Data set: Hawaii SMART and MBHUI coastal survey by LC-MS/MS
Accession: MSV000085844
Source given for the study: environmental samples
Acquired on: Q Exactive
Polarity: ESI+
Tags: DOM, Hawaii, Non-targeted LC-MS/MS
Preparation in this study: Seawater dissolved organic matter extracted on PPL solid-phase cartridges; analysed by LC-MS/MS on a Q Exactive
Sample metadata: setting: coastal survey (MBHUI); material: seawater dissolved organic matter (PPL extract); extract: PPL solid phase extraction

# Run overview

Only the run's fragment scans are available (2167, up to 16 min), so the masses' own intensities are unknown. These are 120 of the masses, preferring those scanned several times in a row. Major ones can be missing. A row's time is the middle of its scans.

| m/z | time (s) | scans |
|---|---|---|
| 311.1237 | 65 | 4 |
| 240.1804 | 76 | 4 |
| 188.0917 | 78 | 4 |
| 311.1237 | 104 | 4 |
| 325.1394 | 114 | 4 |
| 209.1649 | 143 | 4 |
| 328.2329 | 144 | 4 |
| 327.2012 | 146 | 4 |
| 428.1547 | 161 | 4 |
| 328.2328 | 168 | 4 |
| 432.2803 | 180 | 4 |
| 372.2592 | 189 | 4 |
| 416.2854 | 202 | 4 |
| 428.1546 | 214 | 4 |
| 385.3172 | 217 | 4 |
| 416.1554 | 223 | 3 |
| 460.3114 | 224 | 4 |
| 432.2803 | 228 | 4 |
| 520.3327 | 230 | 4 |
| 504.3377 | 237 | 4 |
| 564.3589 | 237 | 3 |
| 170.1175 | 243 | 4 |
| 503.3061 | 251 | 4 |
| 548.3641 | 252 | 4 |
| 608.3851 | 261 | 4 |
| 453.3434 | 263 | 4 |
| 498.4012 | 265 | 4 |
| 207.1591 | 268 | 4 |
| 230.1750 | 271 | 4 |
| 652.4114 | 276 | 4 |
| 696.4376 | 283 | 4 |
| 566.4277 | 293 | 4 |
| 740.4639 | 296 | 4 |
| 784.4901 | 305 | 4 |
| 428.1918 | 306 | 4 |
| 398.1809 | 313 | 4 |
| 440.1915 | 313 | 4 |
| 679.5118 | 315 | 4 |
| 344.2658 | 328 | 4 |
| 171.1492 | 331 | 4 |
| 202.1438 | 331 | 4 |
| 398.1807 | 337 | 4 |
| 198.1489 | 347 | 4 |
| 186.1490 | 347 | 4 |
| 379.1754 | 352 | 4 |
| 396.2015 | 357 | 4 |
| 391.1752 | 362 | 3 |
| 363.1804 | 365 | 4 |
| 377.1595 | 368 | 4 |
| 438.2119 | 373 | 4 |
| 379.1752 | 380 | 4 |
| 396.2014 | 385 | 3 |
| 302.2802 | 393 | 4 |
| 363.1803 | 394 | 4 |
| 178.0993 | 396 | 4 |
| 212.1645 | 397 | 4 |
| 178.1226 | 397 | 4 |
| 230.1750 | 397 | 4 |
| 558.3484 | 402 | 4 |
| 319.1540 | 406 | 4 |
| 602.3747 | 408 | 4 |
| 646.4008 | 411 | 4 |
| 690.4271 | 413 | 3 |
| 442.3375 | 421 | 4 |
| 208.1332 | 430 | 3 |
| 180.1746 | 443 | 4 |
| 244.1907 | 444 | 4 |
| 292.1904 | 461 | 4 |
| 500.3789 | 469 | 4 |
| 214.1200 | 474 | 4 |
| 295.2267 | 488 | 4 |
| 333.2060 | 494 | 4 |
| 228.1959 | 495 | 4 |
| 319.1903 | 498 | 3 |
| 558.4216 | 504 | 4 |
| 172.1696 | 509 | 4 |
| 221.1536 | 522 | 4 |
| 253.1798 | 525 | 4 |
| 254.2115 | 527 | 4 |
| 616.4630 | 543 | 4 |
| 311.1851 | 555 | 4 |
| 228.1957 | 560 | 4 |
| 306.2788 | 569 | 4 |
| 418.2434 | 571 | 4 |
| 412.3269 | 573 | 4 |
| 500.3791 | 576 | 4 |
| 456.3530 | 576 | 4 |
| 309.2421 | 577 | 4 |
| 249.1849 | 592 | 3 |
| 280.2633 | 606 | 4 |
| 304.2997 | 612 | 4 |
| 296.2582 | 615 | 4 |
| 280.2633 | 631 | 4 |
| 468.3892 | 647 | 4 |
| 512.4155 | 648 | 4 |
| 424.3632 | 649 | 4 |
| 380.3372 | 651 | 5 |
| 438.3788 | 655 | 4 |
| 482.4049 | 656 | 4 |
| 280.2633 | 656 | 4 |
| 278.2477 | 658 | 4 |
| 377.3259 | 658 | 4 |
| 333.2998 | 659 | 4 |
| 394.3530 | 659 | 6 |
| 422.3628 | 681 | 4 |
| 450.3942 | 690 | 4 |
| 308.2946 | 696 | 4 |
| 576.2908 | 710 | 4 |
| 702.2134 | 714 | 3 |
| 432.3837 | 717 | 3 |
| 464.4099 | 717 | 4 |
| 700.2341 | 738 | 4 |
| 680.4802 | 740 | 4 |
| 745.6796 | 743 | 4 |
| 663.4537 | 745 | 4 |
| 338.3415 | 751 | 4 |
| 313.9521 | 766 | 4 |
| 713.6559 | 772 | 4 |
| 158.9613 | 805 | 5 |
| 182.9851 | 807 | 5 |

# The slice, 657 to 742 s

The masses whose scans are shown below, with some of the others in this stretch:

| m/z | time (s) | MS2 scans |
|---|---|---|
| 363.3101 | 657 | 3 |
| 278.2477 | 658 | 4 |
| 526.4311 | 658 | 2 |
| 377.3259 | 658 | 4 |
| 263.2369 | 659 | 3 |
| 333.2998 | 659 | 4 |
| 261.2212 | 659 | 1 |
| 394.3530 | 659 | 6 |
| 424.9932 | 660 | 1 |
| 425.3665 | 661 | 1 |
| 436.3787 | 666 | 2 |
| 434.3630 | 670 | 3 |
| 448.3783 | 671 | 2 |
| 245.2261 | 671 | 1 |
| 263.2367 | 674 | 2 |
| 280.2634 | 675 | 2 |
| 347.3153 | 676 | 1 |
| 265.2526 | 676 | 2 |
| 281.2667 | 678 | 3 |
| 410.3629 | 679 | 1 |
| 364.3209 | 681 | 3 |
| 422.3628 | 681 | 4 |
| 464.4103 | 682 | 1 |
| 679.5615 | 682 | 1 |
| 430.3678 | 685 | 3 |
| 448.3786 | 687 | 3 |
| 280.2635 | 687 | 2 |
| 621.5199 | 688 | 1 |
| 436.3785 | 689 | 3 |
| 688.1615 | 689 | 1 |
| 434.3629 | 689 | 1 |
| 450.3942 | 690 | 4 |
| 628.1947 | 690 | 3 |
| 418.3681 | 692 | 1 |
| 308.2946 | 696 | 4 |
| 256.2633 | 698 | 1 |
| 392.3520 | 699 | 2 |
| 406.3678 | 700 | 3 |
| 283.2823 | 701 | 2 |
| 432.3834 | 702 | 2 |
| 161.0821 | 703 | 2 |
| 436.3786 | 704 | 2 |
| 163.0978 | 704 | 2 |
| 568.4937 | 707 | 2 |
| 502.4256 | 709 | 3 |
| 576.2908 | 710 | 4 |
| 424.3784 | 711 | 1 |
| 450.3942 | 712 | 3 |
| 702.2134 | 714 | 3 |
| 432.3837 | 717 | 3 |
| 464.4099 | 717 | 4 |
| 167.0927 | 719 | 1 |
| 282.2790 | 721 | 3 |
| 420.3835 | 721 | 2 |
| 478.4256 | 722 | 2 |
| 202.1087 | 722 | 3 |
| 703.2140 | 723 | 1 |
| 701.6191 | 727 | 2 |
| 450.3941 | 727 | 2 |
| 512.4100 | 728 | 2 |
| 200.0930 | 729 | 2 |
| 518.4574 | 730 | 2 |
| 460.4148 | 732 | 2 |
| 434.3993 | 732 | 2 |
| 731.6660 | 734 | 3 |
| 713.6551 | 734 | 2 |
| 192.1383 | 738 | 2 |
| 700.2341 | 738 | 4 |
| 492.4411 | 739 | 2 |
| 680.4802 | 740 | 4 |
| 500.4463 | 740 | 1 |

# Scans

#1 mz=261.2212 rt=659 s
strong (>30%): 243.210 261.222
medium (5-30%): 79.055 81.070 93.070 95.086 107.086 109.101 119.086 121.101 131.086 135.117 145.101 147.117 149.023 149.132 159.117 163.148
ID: Ion formula C18H29O+; adduct and structure open. Class: Fatty Acyls.
Peak formulas, by exact mass:
261.222 C18H29O+ precursor
163.148 C12H19+
159.117 C12H15+
149.132 C11H17+
147.117 C11H15+
145.101 C11H13+
135.117 C10H15+
131.086 C10H11+
121.101 C9H13+
119.086 C9H11+
109.101 C8H13+
107.086 C8H11+
95.086 C7H11+
93.070 C7H9+
81.070 C6H9+
79.055 C6H7+

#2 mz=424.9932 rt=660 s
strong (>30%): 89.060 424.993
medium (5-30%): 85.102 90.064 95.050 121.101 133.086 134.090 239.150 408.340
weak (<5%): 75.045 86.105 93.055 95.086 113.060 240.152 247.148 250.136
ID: By mass alone: 133.086 C6H13O3+, 121.101 C9H13+, 113.060 C6H9O2+, 95.086 C7H11+, 95.050 C6H7O+, 93.055 C3H9O3+, 89.060 C4H9O2+, 85.102 C6H13+, 75.045 C3H7O2+. Often a marker: 133.086 (polyethylene glycol unit), 89.060 (polyethylene glycol unit); isomers are possible. No confident formula. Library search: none.

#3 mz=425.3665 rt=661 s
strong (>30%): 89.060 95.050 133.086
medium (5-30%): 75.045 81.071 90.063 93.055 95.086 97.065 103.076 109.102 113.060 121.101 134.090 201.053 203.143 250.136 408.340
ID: Tentatively Laureth-5, CCCCCCCCCCCCOCCOCCOCCOCCOCCO or a related isomer (C22H46O6, [M+NH4]+). Class: Organooxygen compounds. The selected precursor is its M+1 isotope peak.

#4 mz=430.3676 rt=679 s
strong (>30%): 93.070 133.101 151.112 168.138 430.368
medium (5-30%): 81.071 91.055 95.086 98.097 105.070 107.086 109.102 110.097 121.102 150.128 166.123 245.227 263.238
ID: Ion formula C28H48NO2+; adduct and structure open.
Peak formulas, by exact mass:
430.368 C28H48NO2+ precursor
263.238 C18H31O+
245.227 C18H29+
168.138 C10H18NO+
166.123 C10H16NO+
151.112 C10H15O+
150.128 C10H16N+
133.101 C10H13+
121.102 C9H13+
110.097 C7H12N+
109.102 C8H13+
107.086 C8H11+
105.070 C8H9+
98.097 C6H12N+
95.086 C7H11+
93.070 C7H9+
91.055 C7H7+
81.071 C6H9+

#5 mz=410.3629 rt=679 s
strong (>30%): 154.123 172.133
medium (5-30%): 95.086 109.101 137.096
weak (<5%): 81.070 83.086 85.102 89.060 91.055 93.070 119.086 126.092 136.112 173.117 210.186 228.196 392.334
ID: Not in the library, but it fragments like GABA-C16:0 (CCCCCCCCCCCCCCCC(=O)NCCCC(=O)O) offset by +68.0626 = +C5H8. Formula C25H47NO3, [M+H]+. The formula is firmer than the structure.
Peak formulas, by exact mass:
172.133 C9H18NO2+
154.123 C9H16NO+
109.101 C8H13+
95.086 C7H11+
85.102 C6H13+
83.086 C6H11+
81.070 C6H9+

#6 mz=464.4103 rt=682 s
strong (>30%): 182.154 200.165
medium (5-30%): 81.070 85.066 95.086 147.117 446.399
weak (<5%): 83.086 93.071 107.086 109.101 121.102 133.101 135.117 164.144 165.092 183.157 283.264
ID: Ion formula C29H54NO3+; adduct and structure open.
Peak formulas, by exact mass:
446.399 C29H52NO2+
200.165 C11H22NO2+
182.154 C11H20NO+
147.117 C11H15+
109.101 C8H13+
95.086 C7H11+
93.071 C7H9+
85.066 C5H9O+
81.070 C6H9+

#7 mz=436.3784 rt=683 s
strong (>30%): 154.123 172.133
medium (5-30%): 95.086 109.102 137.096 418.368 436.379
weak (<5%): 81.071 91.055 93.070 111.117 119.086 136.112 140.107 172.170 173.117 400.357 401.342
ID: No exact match. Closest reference: FA 18:1 amide of gamma-aminobutyric acid ([M+H]+ 368.3159), shifted by +68.0626 (+C5H8). Likely C27H49NO3, observed as [M+H]+. The scaffold is a hypothesis.
Peak formulas, by exact mass:
436.379 C27H50NO3+ precursor
172.133 C9H18NO2+
154.123 C9H16NO+
111.117 C8H15+
109.102 C8H13+
95.086 C7H11+
93.070 C7H9+
91.055 C7H7+
81.071 C6H9+

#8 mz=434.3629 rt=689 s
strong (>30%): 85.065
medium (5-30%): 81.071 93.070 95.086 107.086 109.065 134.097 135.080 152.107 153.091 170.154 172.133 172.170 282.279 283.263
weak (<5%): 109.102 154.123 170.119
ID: Likely formula C27H47NO3 ([M+H]+, ion C27H48NO3+).
Peak formulas, by exact mass:
283.263 C18H35O2+
172.170 C10H22NO+
172.133 C9H18NO2+
170.154 C10H20NO+
170.119 C9H16NO2+
154.123 C9H16NO+
153.091 C9H13O2+
152.107 C9H14NO+
135.080 C9H11O+
134.097 C9H12N+
109.102 C8H13+
109.065 C7H9O+
107.086 C8H11+
95.086 C7H11+
93.070 C7H9+
85.065 C5H9O+
81.071 C6H9+

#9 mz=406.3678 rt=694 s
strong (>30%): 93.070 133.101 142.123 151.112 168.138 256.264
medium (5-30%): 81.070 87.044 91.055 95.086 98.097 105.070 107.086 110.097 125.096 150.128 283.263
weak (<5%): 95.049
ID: Ion formula C26H48NO2+; adduct and structure open.
Peak formulas, by exact mass:
283.263 C18H35O2+
256.264 C16H34NO+
168.138 C10H18NO+
151.112 C10H15O+
150.128 C10H16N+
142.123 C8H16NO+
133.101 C10H13+
125.096 C8H13O+
110.097 C7H12N+
107.086 C8H11+
105.070 C8H9+
98.097 C6H12N+
95.086 C7H11+
95.049 C6H7O+
93.070 C7H9+
91.055 C7H7+
87.044 C4H7O2+
81.070 C6H9+

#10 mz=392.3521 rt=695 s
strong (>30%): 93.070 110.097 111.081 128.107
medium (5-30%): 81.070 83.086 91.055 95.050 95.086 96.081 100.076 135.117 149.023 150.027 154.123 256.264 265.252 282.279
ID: Ion formula C25H46NO2+; adduct and structure open.
Peak formulas, by exact mass:
282.279 C18H36NO+
265.252 C18H33O+
256.264 C16H34NO+
154.123 C9H16NO+
135.117 C10H15+
128.107 C7H14NO+
111.081 C7H11O+
110.097 C7H12N+
100.076 C5H10NO+
96.081 C6H10N+
95.086 C7H11+
95.050 C6H7O+
93.070 C7H9+
91.055 C7H7+
83.086 C6H11+
81.070 C6H9+

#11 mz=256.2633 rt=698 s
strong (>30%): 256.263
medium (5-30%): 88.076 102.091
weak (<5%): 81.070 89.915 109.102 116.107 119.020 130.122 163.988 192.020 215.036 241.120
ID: Likely formula C16H33NO ([M+H]+, ion C16H34NO+).
Peak formulas, by exact mass:
256.263 C16H34NO+ precursor
116.107 C6H14NO+
109.102 C8H13+
102.091 C5H12NO+
88.076 C4H10NO+
81.070 C6H9+
Chance of each structure for C16H33NO [M+H]+:
Palmitamide, CCCCCCCCCCCCCCCC(N)=O, p=16%
not listed, p=84%

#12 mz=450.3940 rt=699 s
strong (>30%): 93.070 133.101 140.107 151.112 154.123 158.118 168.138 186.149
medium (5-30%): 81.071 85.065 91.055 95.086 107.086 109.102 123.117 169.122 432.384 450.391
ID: Ion formula C28H52NO3+; adduct and structure open.
Peak formulas, by exact mass:
450.391 C28H52NO3+ precursor
432.384 C28H50NO2+
186.149 C10H20NO2+
169.122 C10H17O2+
168.138 C10H18NO+
158.118 C8H16NO2+
154.123 C9H16NO+
151.112 C10H15O+
140.107 C8H14NO+
133.101 C10H13+
123.117 C9H15+
109.102 C8H13+
107.086 C8H11+
95.086 C7H11+
93.070 C7H9+
91.055 C7H7+
85.065 C5H9O+
81.071 C6H9+

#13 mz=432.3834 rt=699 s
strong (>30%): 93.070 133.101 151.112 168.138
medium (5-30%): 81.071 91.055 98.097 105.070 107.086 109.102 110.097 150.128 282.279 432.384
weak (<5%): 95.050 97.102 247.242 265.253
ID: Likely formula C28H49NO2 ([M+H]+, ion C28H50NO2+).
Peak formulas, by exact mass:
432.384 C28H50NO2+ precursor
282.279 C18H36NO+
247.242 C18H31+
168.138 C10H18NO+
151.112 C10H15O+
150.128 C10H16N+
133.101 C10H13+
110.097 C7H12N+
109.102 C8H13+
107.086 C8H11+
105.070 C8H9+
98.097 C6H12N+
97.102 C7H13+
95.050 C6H7O+
93.070 C7H9+
91.055 C7H7+
81.071 C6H9+

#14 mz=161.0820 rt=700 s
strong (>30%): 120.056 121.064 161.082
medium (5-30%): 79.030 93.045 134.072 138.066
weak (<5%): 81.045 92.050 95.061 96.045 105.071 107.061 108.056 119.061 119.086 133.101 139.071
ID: Ion formula C8H9N4+; adduct and structure open.
Peak formulas, by exact mass:
161.082 C8H9N4+ precursor
134.072 C7H8N3+
121.064 C6H7N3+•
120.056 C6H6N3+
119.061 C7H7N2+
107.061 C6H7N2+
93.045 C5H5N2+
79.030 C4H3N2+

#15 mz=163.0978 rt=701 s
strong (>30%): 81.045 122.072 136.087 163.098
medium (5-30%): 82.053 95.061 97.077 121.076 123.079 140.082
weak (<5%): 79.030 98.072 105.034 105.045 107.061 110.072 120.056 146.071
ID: Ion formula C8H11N4+; adduct and structure open.
Peak formulas, by exact mass:
163.098 C8H11N4+ precursor
136.087 C7H10N3+
123.079 C6H9N3+•
122.072 C6H8N3+
121.076 C7H9N2+
97.077 C5H9N2+
95.061 C5H7N2+
81.045 C4H5N2+

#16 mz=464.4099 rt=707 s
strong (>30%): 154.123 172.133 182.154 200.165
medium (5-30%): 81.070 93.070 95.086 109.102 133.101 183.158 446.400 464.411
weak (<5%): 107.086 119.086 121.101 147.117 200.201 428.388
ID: Ion formula C29H54NO3+; adduct and structure open.
Peak formulas, by exact mass:
464.411 C29H54NO3+ precursor
446.400 C29H52NO2+
200.201 C12H26NO+
200.165 C11H22NO2+
182.154 C11H20NO+
172.133 C9H18NO2+
154.123 C9H16NO+
147.117 C11H15+
133.101 C10H13+
109.102 C8H13+
95.086 C7H11+
93.070 C7H9+
81.070 C6H9+

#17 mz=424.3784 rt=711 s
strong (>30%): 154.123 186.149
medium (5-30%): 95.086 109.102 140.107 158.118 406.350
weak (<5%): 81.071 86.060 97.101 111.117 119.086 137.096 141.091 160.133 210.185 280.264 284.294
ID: Likely formula C26H49NO3 ([M+H]+, ion C26H50NO3+).
Peak formulas, by exact mass:
186.149 C10H20NO2+
158.118 C8H16NO2+
154.123 C9H16NO+
141.091 C8H13O2+
140.107 C8H14NO+
137.096 C9H13O+
109.102 C8H13+
95.086 C7H11+

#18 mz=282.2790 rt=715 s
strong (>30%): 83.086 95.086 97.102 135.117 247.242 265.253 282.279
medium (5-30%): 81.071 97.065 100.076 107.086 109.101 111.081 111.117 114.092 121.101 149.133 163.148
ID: Ion formula C18H36NO+; adduct and structure open. Class: Fatty Acyls.
Peak formulas, by exact mass:
282.279 C18H36NO+ precursor
265.253 C18H33O+
247.242 C18H31+
149.133 C11H17+
135.117 C10H15+
121.101 C9H13+
114.092 C6H12NO+
111.117 C8H15+
111.081 C7H11O+
109.101 C8H13+
107.086 C8H11+
100.076 C5H10NO+
97.102 C7H13+
97.065 C6H9O+
95.086 C7H11+
83.086 C6H11+
81.071 C6H9+

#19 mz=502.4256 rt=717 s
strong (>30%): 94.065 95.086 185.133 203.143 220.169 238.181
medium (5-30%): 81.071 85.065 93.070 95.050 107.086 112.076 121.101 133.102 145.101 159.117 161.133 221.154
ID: Ion formula C32H56NO3+; adduct and structure open.
Peak formulas, by exact mass:
238.181 C14H24NO2+
221.154 C14H21O2+
220.169 C14H22NO+
203.143 C14H19O+
185.133 C14H17+
161.133 C12H17+
159.117 C12H15+
145.101 C11H13+
133.102 C10H13+
121.101 C9H13+
112.076 C6H10NO+
107.086 C8H11+
95.086 C7H11+
95.050 C6H7O+
94.065 C6H8N+
93.070 C7H9+
85.065 C5H9O+
81.071 C6H9+

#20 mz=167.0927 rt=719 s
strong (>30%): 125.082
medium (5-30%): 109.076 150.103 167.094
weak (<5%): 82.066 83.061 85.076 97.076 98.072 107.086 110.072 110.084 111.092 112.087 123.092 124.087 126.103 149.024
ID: Likely formula C7H10N4O ([M+H]+, ion C7H11N4O+). Class: Organonitrogen compounds.
Peak formulas, by exact mass:
167.094 C7H11N4O+ precursor
125.082 C5H9N4+
109.076 C6H9N2+
Chance of each structure for C7H10N4O [M+H]+:
CC(=O)Nc1nc(C)nc(C)n1 (in silico), p=6%
CC(=O)Nc1nnc(C)c(C)n1 (in silico), p=5%
N-[6-(methylamino)pyrimidin-4-yl]acetamide, CNc1cc(NC(C)=O)ncn1, p=4%
not listed, p=85%

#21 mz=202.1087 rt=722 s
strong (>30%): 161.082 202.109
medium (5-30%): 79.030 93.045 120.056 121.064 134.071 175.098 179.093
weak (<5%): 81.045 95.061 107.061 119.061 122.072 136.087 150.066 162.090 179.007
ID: Ion formula C10H12N5+; adduct and structure open.
Peak formulas, by exact mass:
202.109 C10H12N5+ precursor
175.098 C9H11N4+
161.082 C8H9N4+
134.071 C7H8N3+
120.056 C6H6N3+
93.045 C5H5N2+
79.030 C4H3N2+

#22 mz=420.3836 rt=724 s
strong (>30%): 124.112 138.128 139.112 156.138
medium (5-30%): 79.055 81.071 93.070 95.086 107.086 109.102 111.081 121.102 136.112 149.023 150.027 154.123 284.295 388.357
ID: Ion formula C27H50NO2+; adduct and structure open.
Peak formulas, by exact mass:
284.295 C18H38NO+
156.138 C9H18NO+
154.123 C9H16NO+
139.112 C9H15O+
138.128 C9H16N+
136.112 C9H14N+
124.112 C8H14N+
121.102 C9H13+
111.081 C7H11O+
109.102 C8H13+
107.086 C8H11+
95.086 C7H11+
93.070 C7H9+
81.071 C6H9+
79.055 C6H7+

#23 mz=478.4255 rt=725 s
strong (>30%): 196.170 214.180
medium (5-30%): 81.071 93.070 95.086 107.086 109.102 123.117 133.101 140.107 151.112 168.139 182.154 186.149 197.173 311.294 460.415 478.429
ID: Ion formula probably C30H56NO3+.
Peak formulas, by exact mass:
478.429 C30H56NO3+ precursor
460.415 C30H54NO2+
214.180 C12H24NO2+
196.170 C12H22NO+
186.149 C10H20NO2+
182.154 C11H20NO+
168.139 C10H18NO+
151.112 C10H15O+
140.107 C8H14NO+
133.101 C10H13+
123.117 C9H15+
109.102 C8H13+
107.086 C8H11+
95.086 C7H11+
93.070 C7H9+
81.071 C6H9+

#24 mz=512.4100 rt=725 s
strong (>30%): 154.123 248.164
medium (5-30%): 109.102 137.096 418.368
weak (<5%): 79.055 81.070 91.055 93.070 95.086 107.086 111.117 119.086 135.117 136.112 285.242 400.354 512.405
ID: Ion formula C33H54NO3+; adduct and structure open.
Peak formulas, by exact mass:
418.368 C27H48NO2+
248.164 C15H22NO2+
154.123 C9H16NO+
137.096 C9H13O+
119.086 C9H11+
109.102 C8H13+
95.086 C7H11+

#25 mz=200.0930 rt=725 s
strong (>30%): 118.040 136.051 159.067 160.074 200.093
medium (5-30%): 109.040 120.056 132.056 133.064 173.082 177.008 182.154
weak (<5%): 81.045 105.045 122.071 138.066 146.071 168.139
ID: Ion formula C10H10N5+; adduct and structure open.
Peak formulas, by exact mass:
200.093 C10H10N5+ precursor
173.082 C9H9N4+
160.074 C8H8N4+•
159.067 C8H7N4+
133.064 C7H7N3+•
132.056 C7H6N3+
122.071 C6H8N3+
120.056 C6H6N3+
118.040 C6H4N3+
105.045 C6H5N2+

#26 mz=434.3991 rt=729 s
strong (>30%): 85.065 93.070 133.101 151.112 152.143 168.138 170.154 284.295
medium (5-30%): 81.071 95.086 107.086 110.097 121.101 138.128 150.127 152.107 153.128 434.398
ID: Ion formula probably C28H52NO2+.
Peak formulas, by exact mass:
434.398 C28H52NO2+ precursor
284.295 C18H38NO+
170.154 C10H20NO+
168.138 C10H18NO+
153.128 C10H17O+
152.143 C10H18N+
152.107 C9H14NO+
151.112 C10H15O+
150.127 C10H16N+
138.128 C9H16N+
133.101 C10H13+
121.101 C9H13+
110.097 C7H12N+
107.086 C8H11+
95.086 C7H11+
93.070 C7H9+
85.065 C5H9O+
81.071 C6H9+

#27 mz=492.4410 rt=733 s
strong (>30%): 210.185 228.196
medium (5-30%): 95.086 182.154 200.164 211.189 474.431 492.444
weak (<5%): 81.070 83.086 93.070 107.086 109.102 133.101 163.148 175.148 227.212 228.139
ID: Lipid Cer 31:3;O2 (C31H57NO3, [M+H]+); chains and positions are not fixed.
Peak formulas, by exact mass:
492.444 C31H58NO3+ precursor
474.431 C31H56NO2+
228.196 C13H26NO2+
210.185 C13H24NO+
200.164 C11H22NO2+
182.154 C11H20NO+
95.086 C7H11+
81.070 C6H9+

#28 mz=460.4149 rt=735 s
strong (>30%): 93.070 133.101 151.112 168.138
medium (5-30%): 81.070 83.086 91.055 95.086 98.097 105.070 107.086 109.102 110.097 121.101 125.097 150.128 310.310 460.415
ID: Ion formula C30H54NO2+; adduct and structure open.
Peak formulas, by exact mass:
460.415 C30H54NO2+ precursor
168.138 C10H18NO+
151.112 C10H15O+
150.128 C10H16N+
133.101 C10H13+
125.097 C8H13O+
121.101 C9H13+
110.097 C7H12N+
109.102 C8H13+
107.086 C8H11+
105.070 C8H9+
98.097 C6H12N+
95.086 C7H11+
93.070 C7H9+
91.055 C7H7+
83.086 C6H11+
81.070 C6H9+

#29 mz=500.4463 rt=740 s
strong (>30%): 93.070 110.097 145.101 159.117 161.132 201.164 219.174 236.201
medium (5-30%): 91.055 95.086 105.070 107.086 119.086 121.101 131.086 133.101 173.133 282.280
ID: Ion formula C33H58NO2+; adduct and structure open.
Peak formulas, by exact mass:
282.280 C18H36NO+
236.201 C15H26NO+
219.174 C15H23O+
201.164 C15H21+
173.133 C13H17+
161.132 C12H17+
159.117 C12H15+
145.101 C11H13+
133.101 C10H13+
131.086 C10H11+
121.101 C9H13+
119.086 C9H11+
110.097 C7H12N+
107.086 C8H11+
105.070 C8H9+
95.086 C7H11+
93.070 C7H9+
91.055 C7H7+

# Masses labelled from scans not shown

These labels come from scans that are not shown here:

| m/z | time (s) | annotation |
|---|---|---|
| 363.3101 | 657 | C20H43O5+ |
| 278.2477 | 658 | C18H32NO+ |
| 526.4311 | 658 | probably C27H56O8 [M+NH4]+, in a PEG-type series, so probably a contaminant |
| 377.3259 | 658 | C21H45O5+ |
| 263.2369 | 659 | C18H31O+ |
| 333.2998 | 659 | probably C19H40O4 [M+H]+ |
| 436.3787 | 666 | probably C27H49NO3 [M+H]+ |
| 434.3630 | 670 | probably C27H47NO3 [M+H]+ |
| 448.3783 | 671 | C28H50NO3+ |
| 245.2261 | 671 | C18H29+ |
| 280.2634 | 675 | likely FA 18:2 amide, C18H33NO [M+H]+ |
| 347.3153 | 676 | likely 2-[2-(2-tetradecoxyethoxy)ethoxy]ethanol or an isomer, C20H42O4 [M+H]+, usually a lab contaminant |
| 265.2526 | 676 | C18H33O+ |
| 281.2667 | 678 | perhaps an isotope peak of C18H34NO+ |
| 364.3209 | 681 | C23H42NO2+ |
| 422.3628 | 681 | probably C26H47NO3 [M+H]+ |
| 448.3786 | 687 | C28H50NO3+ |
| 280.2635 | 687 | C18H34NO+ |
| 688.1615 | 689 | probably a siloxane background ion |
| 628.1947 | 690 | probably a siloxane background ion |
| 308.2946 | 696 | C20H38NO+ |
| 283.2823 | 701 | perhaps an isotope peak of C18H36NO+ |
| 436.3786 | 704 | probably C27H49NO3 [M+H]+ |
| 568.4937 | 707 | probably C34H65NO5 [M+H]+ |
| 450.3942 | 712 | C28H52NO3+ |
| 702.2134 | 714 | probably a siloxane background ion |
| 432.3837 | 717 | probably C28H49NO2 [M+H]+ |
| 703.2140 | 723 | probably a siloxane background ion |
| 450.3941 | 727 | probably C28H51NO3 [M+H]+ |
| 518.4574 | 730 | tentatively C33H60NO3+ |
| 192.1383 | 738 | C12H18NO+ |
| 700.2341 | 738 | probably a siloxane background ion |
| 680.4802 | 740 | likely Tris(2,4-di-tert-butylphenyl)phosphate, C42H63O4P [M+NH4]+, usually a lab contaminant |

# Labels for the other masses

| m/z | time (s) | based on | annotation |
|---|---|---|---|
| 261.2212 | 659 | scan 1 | C18H29O+ |
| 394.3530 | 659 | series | probably a PEG-type polymer or detergent, one of a series with steps of C2H4O |
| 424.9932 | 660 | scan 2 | unknown |
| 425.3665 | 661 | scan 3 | perhaps an isotope peak of C22H50NO6+ |
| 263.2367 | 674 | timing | probably [M+H-NH3]+ of the molecule that gives 280.2634 (likely FA 18:2 amide) |
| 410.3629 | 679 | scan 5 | probably C25H47NO3 [M+H]+ |
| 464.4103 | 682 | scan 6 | C29H54NO3+ |
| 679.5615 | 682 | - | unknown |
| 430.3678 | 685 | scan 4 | C28H48NO2+ |
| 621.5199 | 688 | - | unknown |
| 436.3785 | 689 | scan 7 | probably C27H49NO3 [M+H]+ |
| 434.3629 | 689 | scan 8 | probably C27H47NO3 [M+H]+ |
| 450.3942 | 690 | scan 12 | C28H52NO3+ |
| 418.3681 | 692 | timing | probably [M+H-H2O]+ of the molecule that gives 436.3785 (C27H49NO3) |
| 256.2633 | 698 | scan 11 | probably C16H33NO [M+H]+ |
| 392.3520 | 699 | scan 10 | C25H46NO2+ |
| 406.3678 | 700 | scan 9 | C26H48NO2+ |
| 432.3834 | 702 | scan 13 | probably C28H49NO2 [M+H]+ |
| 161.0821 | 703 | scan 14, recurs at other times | C8H9N4+ (perhaps background, or a peak's tail) |
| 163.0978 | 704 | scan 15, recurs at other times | C8H11N4+ (perhaps background, or a peak's tail) |
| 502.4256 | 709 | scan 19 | C32H56NO3+ |
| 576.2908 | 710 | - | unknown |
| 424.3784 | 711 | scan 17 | probably C26H49NO3 [M+H]+ |
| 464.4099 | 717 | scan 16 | C29H54NO3+ |
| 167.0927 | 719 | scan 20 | probably C7H10N4O [M+H]+ |
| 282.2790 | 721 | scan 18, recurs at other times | C18H36NO+ (perhaps background, or a peak's tail) |
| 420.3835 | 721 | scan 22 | C27H50NO2+ |
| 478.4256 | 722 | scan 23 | tentatively C30H56NO3+ |
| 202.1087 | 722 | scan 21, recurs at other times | C10H12N5+ (perhaps background, or a peak's tail) |
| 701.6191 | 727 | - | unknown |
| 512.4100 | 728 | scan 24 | C33H54NO3+ |
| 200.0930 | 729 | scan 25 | C10H10N5+ |
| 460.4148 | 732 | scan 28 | C30H54NO2+ |
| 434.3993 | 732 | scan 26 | tentatively C28H52NO2+ |
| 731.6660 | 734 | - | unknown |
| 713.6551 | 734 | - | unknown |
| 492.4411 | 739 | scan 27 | Cer 31:3;O2, C31H57NO3 [M+H]+ |
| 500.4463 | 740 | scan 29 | C33H58NO2+ |

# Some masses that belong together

- At 675 s, 2 masses probably come from one molecule, likely FA 18:2 amide (C18H33NO): 280.2634 [M+H]+ and 263.2367 [M+H-NH3]+.
- At 689 s, 2 masses probably come from one molecule, C27H49NO3: 436.3785 [M+H]+ and 418.3681 [M+H-H2O]+.